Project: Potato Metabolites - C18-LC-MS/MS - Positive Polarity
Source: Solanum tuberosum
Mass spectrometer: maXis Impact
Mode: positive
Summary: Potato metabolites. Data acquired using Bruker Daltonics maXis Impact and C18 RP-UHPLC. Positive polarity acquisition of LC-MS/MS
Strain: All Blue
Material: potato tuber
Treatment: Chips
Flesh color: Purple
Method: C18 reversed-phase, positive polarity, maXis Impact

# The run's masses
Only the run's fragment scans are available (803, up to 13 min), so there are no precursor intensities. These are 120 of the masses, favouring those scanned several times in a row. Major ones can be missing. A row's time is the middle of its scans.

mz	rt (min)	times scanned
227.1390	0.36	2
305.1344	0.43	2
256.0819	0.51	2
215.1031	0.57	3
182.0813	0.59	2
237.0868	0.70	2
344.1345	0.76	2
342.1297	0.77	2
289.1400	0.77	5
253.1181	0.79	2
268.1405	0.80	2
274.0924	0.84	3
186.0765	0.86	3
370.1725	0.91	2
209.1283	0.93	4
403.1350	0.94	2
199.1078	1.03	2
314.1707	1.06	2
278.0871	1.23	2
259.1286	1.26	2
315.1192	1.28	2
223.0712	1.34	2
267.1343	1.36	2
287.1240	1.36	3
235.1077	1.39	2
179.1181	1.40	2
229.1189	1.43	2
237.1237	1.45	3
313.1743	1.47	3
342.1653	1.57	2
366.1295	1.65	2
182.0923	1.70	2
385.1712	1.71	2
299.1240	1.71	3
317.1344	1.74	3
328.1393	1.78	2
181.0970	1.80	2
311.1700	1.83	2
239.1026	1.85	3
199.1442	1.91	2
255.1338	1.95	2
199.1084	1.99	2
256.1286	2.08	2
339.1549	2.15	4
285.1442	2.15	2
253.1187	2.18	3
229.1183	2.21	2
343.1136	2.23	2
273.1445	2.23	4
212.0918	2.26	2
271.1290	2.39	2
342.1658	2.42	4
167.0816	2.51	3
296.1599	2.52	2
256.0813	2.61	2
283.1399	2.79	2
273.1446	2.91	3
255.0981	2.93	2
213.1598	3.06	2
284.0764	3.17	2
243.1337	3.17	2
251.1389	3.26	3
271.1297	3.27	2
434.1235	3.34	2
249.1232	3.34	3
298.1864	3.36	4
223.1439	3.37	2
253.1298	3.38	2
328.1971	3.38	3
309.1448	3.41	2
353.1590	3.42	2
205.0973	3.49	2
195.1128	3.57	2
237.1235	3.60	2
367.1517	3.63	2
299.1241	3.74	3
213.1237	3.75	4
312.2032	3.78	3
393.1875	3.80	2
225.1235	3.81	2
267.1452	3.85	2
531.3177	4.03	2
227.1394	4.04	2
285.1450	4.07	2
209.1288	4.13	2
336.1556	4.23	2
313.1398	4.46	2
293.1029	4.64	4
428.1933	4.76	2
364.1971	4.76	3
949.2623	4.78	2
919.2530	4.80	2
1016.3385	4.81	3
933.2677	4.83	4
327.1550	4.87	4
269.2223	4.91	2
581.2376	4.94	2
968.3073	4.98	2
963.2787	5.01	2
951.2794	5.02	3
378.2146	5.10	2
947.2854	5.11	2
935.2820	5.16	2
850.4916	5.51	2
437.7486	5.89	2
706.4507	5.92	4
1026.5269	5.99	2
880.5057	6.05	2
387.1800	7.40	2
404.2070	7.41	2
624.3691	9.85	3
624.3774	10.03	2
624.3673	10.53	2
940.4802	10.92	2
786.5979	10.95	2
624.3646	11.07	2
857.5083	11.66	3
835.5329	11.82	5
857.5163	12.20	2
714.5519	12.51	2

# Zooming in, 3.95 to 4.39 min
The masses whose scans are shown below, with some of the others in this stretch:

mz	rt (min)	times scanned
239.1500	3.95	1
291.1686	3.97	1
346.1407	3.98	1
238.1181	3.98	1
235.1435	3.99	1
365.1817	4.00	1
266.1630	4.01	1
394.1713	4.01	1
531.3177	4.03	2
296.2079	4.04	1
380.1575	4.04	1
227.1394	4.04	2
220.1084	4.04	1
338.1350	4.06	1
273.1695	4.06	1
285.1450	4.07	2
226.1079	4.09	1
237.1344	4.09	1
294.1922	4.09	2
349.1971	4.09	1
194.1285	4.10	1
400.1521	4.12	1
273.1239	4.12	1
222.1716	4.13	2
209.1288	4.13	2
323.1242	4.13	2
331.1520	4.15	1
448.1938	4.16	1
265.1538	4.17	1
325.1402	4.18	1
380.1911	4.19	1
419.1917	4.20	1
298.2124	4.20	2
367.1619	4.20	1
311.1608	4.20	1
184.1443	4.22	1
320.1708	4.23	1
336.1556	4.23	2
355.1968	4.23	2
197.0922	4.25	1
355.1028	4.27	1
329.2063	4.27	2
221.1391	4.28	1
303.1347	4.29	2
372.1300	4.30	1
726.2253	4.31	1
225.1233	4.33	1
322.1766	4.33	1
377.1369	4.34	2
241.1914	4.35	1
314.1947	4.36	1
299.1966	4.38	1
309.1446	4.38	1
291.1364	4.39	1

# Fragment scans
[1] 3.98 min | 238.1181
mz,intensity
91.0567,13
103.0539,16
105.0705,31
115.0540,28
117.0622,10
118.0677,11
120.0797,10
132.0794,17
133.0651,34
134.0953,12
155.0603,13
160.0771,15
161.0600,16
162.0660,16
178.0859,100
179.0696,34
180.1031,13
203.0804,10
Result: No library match. Tentative formulas, best first: C11H16N3O3+, score 0.41. Low-mass fragments fit 115.0540 C9H7+, 105.0705 C8H9+, 103.0539 C8H7+.

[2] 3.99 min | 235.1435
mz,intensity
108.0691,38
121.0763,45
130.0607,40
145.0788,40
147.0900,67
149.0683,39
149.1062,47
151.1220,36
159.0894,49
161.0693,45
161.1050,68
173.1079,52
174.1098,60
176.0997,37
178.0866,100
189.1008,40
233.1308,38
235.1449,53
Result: Best ion formula, uncertain: C13H19N2O2+. Some main peaks are unassigned, so the spectrum may be mixed.

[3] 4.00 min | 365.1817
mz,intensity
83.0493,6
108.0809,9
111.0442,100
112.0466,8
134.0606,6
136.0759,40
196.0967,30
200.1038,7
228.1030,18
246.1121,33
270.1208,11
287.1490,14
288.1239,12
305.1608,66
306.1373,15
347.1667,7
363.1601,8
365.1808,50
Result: Best ion formula, uncertain: C17H25N4O5+.
Peaks:
- m/z 83.0493 C5H7O+
- m/z 108.0809 C7H10N+
- m/z 111.0442 C6H7O2+
- m/z 134.0606 C8H8NO+
- m/z 136.0759 C8H10NO+
- m/z 196.0967 C10H14NO3+ (loss of C7H11N3O2)
- m/z 200.1038 C8H14N3O3+ (loss of C9H11NO2)
- m/z 228.1030 C14H14NO2+ (loss of C3H11N3O3)
- m/z 246.1121 C14H16NO3+ (loss of C3H9N3O2)
- m/z 270.1208 C12H18N2O5+•
- m/z 287.1490 C15H19N4O2+ (loss of C2H6O3)
- m/z 288.1239 C16H18NO4+ (loss of CH7N3O)
- m/z 305.1608 C15H21N4O3+ (loss of C2H4O2)
- m/z 365.1808 C17H25N4O5+ (precursor)

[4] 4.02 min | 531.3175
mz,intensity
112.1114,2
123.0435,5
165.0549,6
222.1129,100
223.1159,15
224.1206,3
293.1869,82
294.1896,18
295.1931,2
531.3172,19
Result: Likely Kukoamine A, O=C(CCc1ccc(O)c(O)c1)NCCCNCCCCNCCCNC(=O)CCc1ccc(O)c(O)c1 (C28H42N4O6, [M+H]+). Likely class: Phenols.
Ranked candidates for C28H42N4O6 [M+H]+:
- Kukoamine A, O=C(CCc1ccc(O)c(O)c1)NCCCNCCCCNCCCNC(=O)CCc1ccc(O)c(O)c1 (0.80)
- Kukoamine B, NCCCN(CCCCNCCCNC(=O)CCc1ccc(O)c(O)c1)C(=O)CCc1ccc(O)c(O)c1 (0.14)
- other (0.06)
Peaks:
- m/z 123.0435 C7H7O2+ from *Cc1ccc(O)c(O)c1
- m/z 165.0549 C9H9O3+ from *C(=O)CCc1ccc(O)c(O)c1
- m/z 222.1129 C12H16NO3+ from *CCCNC(=O)CCc1ccc(O)c(O)c1
- m/z 293.1869 C16H25N2O3+ from *CCCCNCCCNC(=O)CCc1ccc(O)c(O)c1
- m/z 531.3172 C28H43N4O6+ (precursor)

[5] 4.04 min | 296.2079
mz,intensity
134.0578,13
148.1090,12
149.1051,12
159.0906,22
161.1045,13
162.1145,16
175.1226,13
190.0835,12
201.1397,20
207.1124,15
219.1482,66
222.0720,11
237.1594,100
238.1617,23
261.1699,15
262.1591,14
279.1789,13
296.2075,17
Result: Best ion formula, uncertain: C14H26N5O2+.
Peaks:
- m/z 134.0578 C6H6N4+•
- m/z 148.1090 C5H14N3O2+ (loss of C9H12N2)
- m/z 159.0906 C10H11N2+
- m/z 162.1145 C10H14N2+•
- m/z 175.1226 C11H15N2+ (loss of C3H11N3O2)
- m/z 201.1397 C13H17N2+
- m/z 207.1124 C11H15N2O2+ (loss of C3H11N3)
- m/z 219.1482 C13H19N2O+ (loss of CH7N3O)
- m/z 237.1594 C13H21N2O2+ (loss of CH5N3)
- m/z 261.1699 C14H21N4O+ (loss of H2O + NH3)
- m/z 296.2075 C14H26N5O2+ (precursor)

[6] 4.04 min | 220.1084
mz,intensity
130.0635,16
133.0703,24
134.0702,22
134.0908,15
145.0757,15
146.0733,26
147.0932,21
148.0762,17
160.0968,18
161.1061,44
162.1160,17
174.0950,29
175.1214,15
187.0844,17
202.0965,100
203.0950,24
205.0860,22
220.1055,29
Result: Best ion formula, uncertain: C11H14N3O2+.
Peaks:
- m/z 134.0702 C7H8N3+ (loss of C4H6O2)
- m/z 145.0757 C9H9N2+ (loss of C2H5NO2)
- m/z 146.0733 C10H10O+•
- m/z 148.0762 C9H10NO+ (loss of C2H4N2O)
- m/z 161.1061 C10H13N2+ (loss of CHNO2)
- m/z 162.1160 C10H14N2+•
- m/z 202.0965 C11H12N3O+ (loss of H2O)
- m/z 205.0860 C10H11N3O2+•
- m/z 220.1055 C11H14N3O2+ (precursor)

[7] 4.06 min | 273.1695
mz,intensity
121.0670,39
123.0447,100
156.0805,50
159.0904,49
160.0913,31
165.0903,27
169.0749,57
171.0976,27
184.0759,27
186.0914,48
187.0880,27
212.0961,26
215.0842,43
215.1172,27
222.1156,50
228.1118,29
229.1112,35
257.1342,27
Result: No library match. No confident formula. Precursor loses C2H7N to 228.1118. Low-mass fragments fit 156.0805 C11H10N+.

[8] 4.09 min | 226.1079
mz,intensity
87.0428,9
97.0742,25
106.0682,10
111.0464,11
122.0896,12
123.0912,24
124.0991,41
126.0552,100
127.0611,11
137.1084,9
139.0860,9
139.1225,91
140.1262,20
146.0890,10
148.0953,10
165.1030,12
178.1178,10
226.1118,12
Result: Best ion formula, uncertain: C11H16NO4+. Some main peaks are unassigned, so the spectrum may be mixed.

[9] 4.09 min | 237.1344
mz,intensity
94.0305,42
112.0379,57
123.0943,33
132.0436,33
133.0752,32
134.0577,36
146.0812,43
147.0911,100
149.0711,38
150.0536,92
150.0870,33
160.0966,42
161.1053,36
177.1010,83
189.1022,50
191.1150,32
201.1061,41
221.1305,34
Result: Best ion formula, uncertain: C11H17N4O2+. This spectrum alone may not be enough to confirm it.
Peaks:
- m/z 132.0436 C8H6NO+ (loss of C3H11N3O)
- m/z 133.0752 C8H9N2+ (loss of C3H8N2O2)
- m/z 134.0577 C6H6N4+•
- m/z 147.0911 C9H11N2+ (loss of C2H6N2O2)
- m/z 149.0711 C8H9N2O+ (loss of C3H8N2O)
- m/z 177.1010 C10H13N2O+ (loss of CH4N2O)

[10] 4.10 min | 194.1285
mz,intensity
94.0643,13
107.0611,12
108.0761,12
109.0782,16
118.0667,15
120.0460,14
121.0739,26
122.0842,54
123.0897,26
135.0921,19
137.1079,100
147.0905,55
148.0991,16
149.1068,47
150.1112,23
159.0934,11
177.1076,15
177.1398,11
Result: C10H16N3O+; most likely C10H15N3O as [M+H]+. No structure assigned.
Ranked candidates for C10H15N3O [M+H]+:
- Sabcomeline, CON=C(C#N)C1CN2CCC1CC2 (0.31)
- CC1CCCn2c(C(=O)CN)cnc21 (0.06)
- other (0.63)
Peaks:
- m/z 94.0643 C6H8N+ (loss of C4H8N2O)
- m/z 107.0611 C6H7N2+ (loss of C4H9NO)
- m/z 122.0842 C7H10N2+•
- m/z 135.0921 C8H11N2+ (loss of C2H5NO)
- m/z 137.1079 C8H13N2+ (loss of C2H3NO)
- m/z 147.0905 C9H11N2+ (loss of CH5NO)
- m/z 148.0991 C9H12N2+•
- m/z 149.1068 C9H13N2+ (loss of CH3NO)

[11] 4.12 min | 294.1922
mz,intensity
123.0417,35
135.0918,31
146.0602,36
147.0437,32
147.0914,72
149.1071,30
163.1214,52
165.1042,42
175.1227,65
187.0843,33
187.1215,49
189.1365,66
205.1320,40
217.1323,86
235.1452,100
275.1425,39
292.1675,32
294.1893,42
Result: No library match. No confident formula. Low-mass fragments fit 149.1071 C9H13N2+, 147.0914 C9H11N2+.

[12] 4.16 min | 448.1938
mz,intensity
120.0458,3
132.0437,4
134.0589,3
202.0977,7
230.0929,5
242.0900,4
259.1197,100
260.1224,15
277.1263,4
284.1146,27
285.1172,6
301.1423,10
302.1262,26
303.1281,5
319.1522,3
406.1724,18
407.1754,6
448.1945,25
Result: [M+H]+ of C19H25N7O6; best candidate, uncertain: NC1=NC2NCC(CNc3ccc(C(=O)NC(CCC(=O)O)C(=O)O)cc3)NC2C(=O)N1. Likely class: Carboxylic acids and derivatives.
Ranked candidates for C19H25N7O6 [M+H]+:
- NC1=NC2NCC(CNc3ccc(C(=O)NC(CCC(=O)O)C(=O)O)cc3)NC2C(=O)N1 (0.57)
- other (0.43)
Peaks:
- m/z 202.0977 C11H12N3O+
- m/z 230.0929 C12H12N3O2+
- m/z 259.1197 C13H15N4O2+ (loss of C6H11N3O4)
- m/z 406.1724 C18H24N5O6+ (loss of CH2N2)
- m/z 448.1945 C19H26N7O6+ (precursor)

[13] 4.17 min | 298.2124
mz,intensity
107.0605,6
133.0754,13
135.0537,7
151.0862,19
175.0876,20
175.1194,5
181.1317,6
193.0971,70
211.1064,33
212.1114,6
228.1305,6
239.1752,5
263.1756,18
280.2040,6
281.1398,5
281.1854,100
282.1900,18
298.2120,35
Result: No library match. Tentative formulas, best first: C15H28N3O3+, score 0.91. If right, neutral C15H27N3O3, [M+H]+. Under C15H28N3O3+: assigned product ions: 281.1854 C15H25N2O3+, 263.1756 C15H23N2O2+, 239.1752 C13H23N2O2+, 211.1064 C10H15N2O3+, 151.0862 C8H11N2O+, 133.0754 C8H9N2+, 107.0605 C6H7N2+. Precursor loses NH3 to 281.1854, H2O + NH3 to 263.1756.

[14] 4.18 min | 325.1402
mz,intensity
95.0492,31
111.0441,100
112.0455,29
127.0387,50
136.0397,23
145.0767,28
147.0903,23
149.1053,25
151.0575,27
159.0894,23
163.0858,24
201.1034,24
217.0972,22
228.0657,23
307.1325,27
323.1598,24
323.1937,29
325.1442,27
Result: Best ion formula, uncertain: C15H21N2O6+. A better scan would help confirm this.
Ranked candidates for C15H20N2O6 [M+H]+:
- Quinoxalinedione + 2Methyl +, Cc1cc2[nH]c(=O)c(=O)n(CC(O)C(O)C(O)CO)c2cc1C (0.19)
- Cc1cc2[nH]c(=O)c(=O)n(C(O)C(O)C(O)CCO)c2cc1C (in silico) (0.03)
- other (0.78)
Peaks:
- m/z 95.0492 C6H7O+
- m/z 111.0441 C6H7O2+
- m/z 127.0387 C6H7O3+ (loss of C9H14N2O3)
- m/z 136.0397 C7H6NO2+ (loss of C8H15NO4)
- m/z 145.0767 C9H9N2+ (loss of C6H12O6)
- m/z 163.0858 C9H11N2O+ (loss of C6H10O5)
- m/z 201.1034 C12H13N2O+ (loss of C3H8O5)
- m/z 217.0972 C12H13N2O2+ (loss of C3H8O4)
- m/z 228.0657 C13H10NO3+

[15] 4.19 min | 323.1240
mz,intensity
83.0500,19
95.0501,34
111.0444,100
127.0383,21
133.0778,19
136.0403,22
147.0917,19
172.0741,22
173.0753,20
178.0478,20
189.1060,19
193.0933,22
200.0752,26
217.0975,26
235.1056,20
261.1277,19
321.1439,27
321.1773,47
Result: Best ion formula, uncertain: C15H19N2O6+.
Peaks:
- m/z 83.0500 C5H7O+
- m/z 95.0501 C6H7O+
- m/z 111.0444 C6H7O2+
- m/z 127.0383 C6H7O3+ (loss of C9H12N2O3)
- m/z 136.0403 C7H6NO2+ (loss of C8H13NO4)
- m/z 147.0917 C9H11N2+ (loss of C6H8O6)
- m/z 217.0975 C12H13N2O2+ (loss of C3H6O4)

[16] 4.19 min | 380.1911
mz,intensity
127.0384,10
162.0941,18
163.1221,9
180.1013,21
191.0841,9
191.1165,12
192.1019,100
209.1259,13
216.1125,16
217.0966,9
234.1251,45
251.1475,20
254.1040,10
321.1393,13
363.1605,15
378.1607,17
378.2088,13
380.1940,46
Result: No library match. No confident formula. Precursor loses C5H7NO3 to 251.1475.

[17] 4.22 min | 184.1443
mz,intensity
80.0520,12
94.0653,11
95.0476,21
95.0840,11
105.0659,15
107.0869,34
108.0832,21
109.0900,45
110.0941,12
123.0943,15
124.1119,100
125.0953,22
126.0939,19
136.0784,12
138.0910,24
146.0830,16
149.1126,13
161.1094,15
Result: Best ion formula, uncertain: C9H18N3O+.

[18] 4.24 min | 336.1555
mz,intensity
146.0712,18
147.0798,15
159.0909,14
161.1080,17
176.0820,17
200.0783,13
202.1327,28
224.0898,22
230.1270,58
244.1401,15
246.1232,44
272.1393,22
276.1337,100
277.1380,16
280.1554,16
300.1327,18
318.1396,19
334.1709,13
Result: Best ion formula, uncertain: C16H22N3O5+.
Peaks:
- m/z 146.0712 C8H8N3+ (loss of C8H14O5)
- m/z 147.0798 C10H11O+ (loss of C6H11N3O4)
- m/z 159.0909 C10H11N2+ (loss of C6H11NO5)
- m/z 161.1080 C10H13N2+ (loss of C6H9NO5)
- m/z 176.0820 C9H10N3O+ (loss of C7H12O4)
- m/z 200.0783 C8H12N2O4+•
- m/z 202.1327 C12H16N3+ (loss of C4H6O5)
- m/z 230.1270 C13H16N3O+ (loss of C3H6O4)
- m/z 246.1232 C13H16N3O2+ (loss of C3H6O3)
- m/z 272.1393 C15H18N3O2+ (loss of CH2O2 + H2O)
- m/z 276.1337 C14H18N3O3+ (loss of C2H4O2)
- m/z 280.1554 C15H22NO4+ (loss of CN2O)
- m/z 300.1327 C16H18N3O3+ (loss of 2 H2O)

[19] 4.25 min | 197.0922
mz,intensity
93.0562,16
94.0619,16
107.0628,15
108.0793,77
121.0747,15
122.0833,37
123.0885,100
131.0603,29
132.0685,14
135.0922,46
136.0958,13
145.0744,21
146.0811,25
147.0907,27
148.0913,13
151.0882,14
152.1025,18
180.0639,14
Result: C9H13N2O3+; most likely C9H12N2O3 as [M+H]+. No structure assigned.

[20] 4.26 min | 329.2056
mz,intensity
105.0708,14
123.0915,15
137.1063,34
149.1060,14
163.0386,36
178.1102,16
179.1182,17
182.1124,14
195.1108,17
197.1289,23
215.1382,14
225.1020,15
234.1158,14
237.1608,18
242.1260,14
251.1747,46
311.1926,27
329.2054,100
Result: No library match. No confident formula. Low-mass fragments fit 123.0915 C7H11N2+, 105.0708 C8H9+.

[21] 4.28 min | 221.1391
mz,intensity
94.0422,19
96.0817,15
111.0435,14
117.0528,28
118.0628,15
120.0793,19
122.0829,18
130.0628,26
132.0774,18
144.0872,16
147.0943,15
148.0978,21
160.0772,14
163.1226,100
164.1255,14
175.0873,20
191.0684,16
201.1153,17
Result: Best ion formula, uncertain: C11H17N4O+. Another ion of the same compound would help confirm this. Some main peaks are unassigned, so the spectrum may be mixed.

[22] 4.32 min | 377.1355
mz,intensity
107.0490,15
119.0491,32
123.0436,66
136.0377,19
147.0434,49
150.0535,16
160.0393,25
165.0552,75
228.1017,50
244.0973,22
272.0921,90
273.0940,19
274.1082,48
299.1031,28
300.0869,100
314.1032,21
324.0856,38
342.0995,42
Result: Best ion formula, uncertain: C18H21N2O7+.
Peaks:
- m/z 107.0490 C7H7O+
- m/z 119.0491 C8H7O+
- m/z 123.0436 C7H7O2+
- m/z 147.0434 C9H7O2+
- m/z 160.0393 C9H6NO2+
- m/z 165.0552 C9H9O3+
- m/z 228.1017 C14H14NO2+ (loss of C4H7NO5)
- m/z 244.0973 C14H14NO3+ (loss of C4H7NO4)
- m/z 272.0921 C15H14NO4+ (loss of C3H7NO3)
- m/z 274.1082 C15H16NO4+ (loss of C3H5NO3)
- m/z 299.1031 C16H15N2O4+ (loss of C2H6O3)
- m/z 300.0869 C16H14NO5+ (loss of C2H7NO2)
- m/z 314.1032 C17H16NO5+ (loss of CH5NO2)
- m/z 324.0856 C18H14NO5+ (loss of 2 H2O + NH3)
- m/z 342.0995 C18H16NO6+ (loss of H2O + NH3)

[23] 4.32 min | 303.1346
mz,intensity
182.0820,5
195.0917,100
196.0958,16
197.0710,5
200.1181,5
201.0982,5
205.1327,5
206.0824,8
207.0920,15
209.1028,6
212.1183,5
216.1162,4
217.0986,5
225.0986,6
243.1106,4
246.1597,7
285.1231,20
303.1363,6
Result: [M+H]+ of C16H18N2O4; best candidate, uncertain: Aspergillspin B, OCC(O)C(O)CC(O)c1nccc2c1[nH]c1ccccc12. Likely class: Harmala alkaloids.
Ranked candidates for C16H18N2O4 [M+H]+:
- Aspergillspin B, OCC(O)C(O)CC(O)c1nccc2c1[nH]c1ccccc12 (0.57)
- other (0.43)
Peaks:
- m/z 182.0820 C9H12NO3+ (loss of C7H7NO)
- m/z 195.0917 C13H11N2+ (loss of C3H8O4)
- m/z 197.0710 C12H9N2O+ (loss of C4H10O3)
- m/z 205.1327 C12H17N2O+ (loss of C4H2O3)
- m/z 206.0824 C11H12NO3+ (loss of C5H7NO)
- m/z 207.0920 C14H11N2+
- m/z 217.0986 C12H13N2O2+ (loss of C4H6O2)
- m/z 285.1231 C16H17N2O3+ (loss of H2O)
- m/z 303.1363 C16H19N2O4+ (precursor)

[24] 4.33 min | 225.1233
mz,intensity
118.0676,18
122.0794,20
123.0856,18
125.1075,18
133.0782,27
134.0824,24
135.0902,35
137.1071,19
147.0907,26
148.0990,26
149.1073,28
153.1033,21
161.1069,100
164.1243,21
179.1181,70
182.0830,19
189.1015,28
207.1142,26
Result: C11H17N2O3+; most likely C11H16N2O3 as [M+H]+. No structure assigned.
Peaks:
- m/z 125.1075 C7H13N2+ (loss of C4H4O3)
- m/z 137.1071 C8H13N2+ (loss of C3H4O3)
- m/z 147.0907 C9H11N2+ (loss of C2H6O3)
- m/z 148.0990 C9H12N2+•
- m/z 149.1073 C9H13N2+ (loss of C2H4O3)
- m/z 153.1033 C8H13N2O+ (loss of C3H4O2)
- m/z 161.1069 C10H13N2+ (loss of CH2O2 + H2O)
- m/z 179.1181 C10H15N2O+ (loss of CH2O2)
- m/z 189.1015 C11H13N2O+ (loss of 2 H2O)
- m/z 207.1142 C11H15N2O2+ (loss of H2O)

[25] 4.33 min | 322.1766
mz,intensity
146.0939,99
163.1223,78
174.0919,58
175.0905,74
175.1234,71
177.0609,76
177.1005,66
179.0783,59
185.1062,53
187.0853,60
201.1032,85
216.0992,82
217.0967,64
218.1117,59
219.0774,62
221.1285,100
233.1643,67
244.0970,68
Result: Best ion formula, uncertain: C16H24N3O4+. A better scan would help confirm this.
Peaks:
- m/z 163.1223 C10H15N2+ (loss of C6H9NO4)
- m/z 174.0919 C11H12NO+ (loss of C5H12N2O3)
- m/z 175.1234 C11H15N2+ (loss of C5H9NO4)
- m/z 185.1062 C12H13N2+ (loss of C4H11NO4)
- m/z 187.0853 C11H11N2O+ (loss of C5H13NO3)
- m/z 201.1032 C12H13N2O+ (loss of C4H11NO3)
- m/z 216.0992 C8H14N3O4+ (loss of C8H10)
- m/z 217.0967 C12H13N2O2+ (loss of C4H11NO2)
- m/z 218.1117 C8H16N3O4+ (loss of C8H8)
- m/z 219.0774 C11H11N2O3+ (loss of C5H13NO)
- m/z 221.1285 C12H17N2O2+ (loss of C4H7NO2)
- m/z 233.1643 C14H21N2O+ (loss of C2H3NO3)
- m/z 244.0970 C14H14NO3+

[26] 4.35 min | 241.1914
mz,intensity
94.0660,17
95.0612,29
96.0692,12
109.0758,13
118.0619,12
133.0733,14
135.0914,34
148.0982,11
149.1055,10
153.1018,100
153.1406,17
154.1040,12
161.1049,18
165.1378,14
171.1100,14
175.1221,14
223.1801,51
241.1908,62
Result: C13H25N2O2+; most likely C13H24N2O2 as [M+H]+. No structure assigned.
Ranked candidates for C13H24N2O2 [M+H]+:
- 5-(1-pentan-3-ylpyrazol-3-yl)pentane-1,4-diol, CCC(CC)n1ccc(CC(O)CCCO)n1 (0.17)
- 5-ethyl-1-(2-methylpyrazol-3-yl)heptane-3,4-diol, CCC(CC)C(O)C(O)CCc1ccnn1C (0.03)
- other (0.80)
Peaks:
- m/z 94.0660 C6H8N+ (loss of C7H17NO2)
- m/z 95.0612 C5H7N2+ (loss of C8H18O2)
- m/z 109.0758 C6H9N2+ (loss of C7H16O2)
- m/z 153.1018 C8H13N2O+ (loss of C5H12O)
- m/z 165.1378 C10H17N2+ (loss of C3H8O2)
- m/z 175.1221 C11H15N2+
- m/z 223.1801 C13H23N2O+ (loss of H2O)
- m/z 241.1908 C13H25N2O2+ (precursor)

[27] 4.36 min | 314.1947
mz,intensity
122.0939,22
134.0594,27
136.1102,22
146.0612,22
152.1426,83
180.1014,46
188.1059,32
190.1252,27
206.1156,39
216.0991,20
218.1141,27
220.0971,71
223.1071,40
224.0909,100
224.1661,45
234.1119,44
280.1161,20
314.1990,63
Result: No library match. Tentative formulas, best first: C16H28NO5+, score 0.12. Precursor loses C6H10O5 to 152.1426.

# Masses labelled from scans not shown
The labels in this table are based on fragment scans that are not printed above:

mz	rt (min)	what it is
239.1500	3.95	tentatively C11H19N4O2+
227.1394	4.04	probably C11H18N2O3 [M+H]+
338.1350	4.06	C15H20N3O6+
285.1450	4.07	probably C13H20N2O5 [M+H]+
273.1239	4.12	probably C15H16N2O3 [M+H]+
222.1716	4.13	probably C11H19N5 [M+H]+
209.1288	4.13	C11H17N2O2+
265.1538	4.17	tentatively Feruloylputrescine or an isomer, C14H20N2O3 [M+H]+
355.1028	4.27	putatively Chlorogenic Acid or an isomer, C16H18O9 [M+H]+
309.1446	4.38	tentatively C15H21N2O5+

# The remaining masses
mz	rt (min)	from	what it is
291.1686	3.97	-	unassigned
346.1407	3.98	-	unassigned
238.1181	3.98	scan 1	unassigned
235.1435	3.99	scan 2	tentatively C13H19N2O2+ (the spectrum may be mixed)
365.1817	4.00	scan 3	tentatively C17H25N4O5+
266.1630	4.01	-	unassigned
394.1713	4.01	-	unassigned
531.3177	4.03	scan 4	likely Kukoamine A, C28H42N4O6 [M+H]+
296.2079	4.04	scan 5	tentatively C14H26N5O2+
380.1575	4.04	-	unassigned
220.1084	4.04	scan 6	tentatively C11H14N3O2+
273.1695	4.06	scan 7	unassigned
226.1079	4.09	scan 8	tentatively C11H16NO4+ (the spectrum may be mixed)
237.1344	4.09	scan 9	tentatively C11H17N4O2+
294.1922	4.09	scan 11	unassigned
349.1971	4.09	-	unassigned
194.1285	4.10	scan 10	probably C10H15N3O [M+H]+
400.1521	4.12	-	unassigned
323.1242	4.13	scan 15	tentatively C15H19N2O6+
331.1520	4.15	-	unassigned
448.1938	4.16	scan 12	tentatively NC1=NC2NCC(CNc3ccc(C(=O)NC(CCC(=O)O)C(=O)O)cc3)NC2C(=O)N1, C19H25N7O6 [M+H]+
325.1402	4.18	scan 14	tentatively C15H21N2O6+
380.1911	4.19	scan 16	unassigned
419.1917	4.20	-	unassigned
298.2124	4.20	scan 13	unassigned
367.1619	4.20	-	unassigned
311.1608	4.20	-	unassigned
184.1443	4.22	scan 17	tentatively C9H18N3O+
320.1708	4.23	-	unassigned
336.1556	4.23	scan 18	tentatively C16H22N3O5+
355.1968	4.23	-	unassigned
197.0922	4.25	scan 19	probably C9H12N2O3 [M+H]+
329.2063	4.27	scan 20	unassigned
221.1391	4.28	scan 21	tentatively C11H17N4O+ (the spectrum may be mixed)
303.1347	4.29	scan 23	tentatively Aspergillspin B, C16H18N2O4 [M+H]+
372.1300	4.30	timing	probably [M+NH4]+ of the molecule that gives 355.1028 (putatively Chlorogenic Acid or an isomer)
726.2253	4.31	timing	probably [2M+NH4]+ of the molecule that gives 355.1028 (putatively Chlorogenic Acid or an isomer)
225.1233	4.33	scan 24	probably C11H16N2O3 [M+H]+
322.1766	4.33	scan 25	tentatively C16H24N3O4+
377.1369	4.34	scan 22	tentatively C18H21N2O7+
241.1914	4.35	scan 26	probably C13H24N2O2 [M+H]+
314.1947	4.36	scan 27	unassigned
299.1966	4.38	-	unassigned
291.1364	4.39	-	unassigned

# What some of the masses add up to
- At 4.27 min, 3 masses probably come from one molecule, putatively Chlorogenic Acid or an isomer (C16H18O9): 355.1028 [M+H]+, 372.1300 [M+NH4]+ and 726.2253 [2M+NH4]+.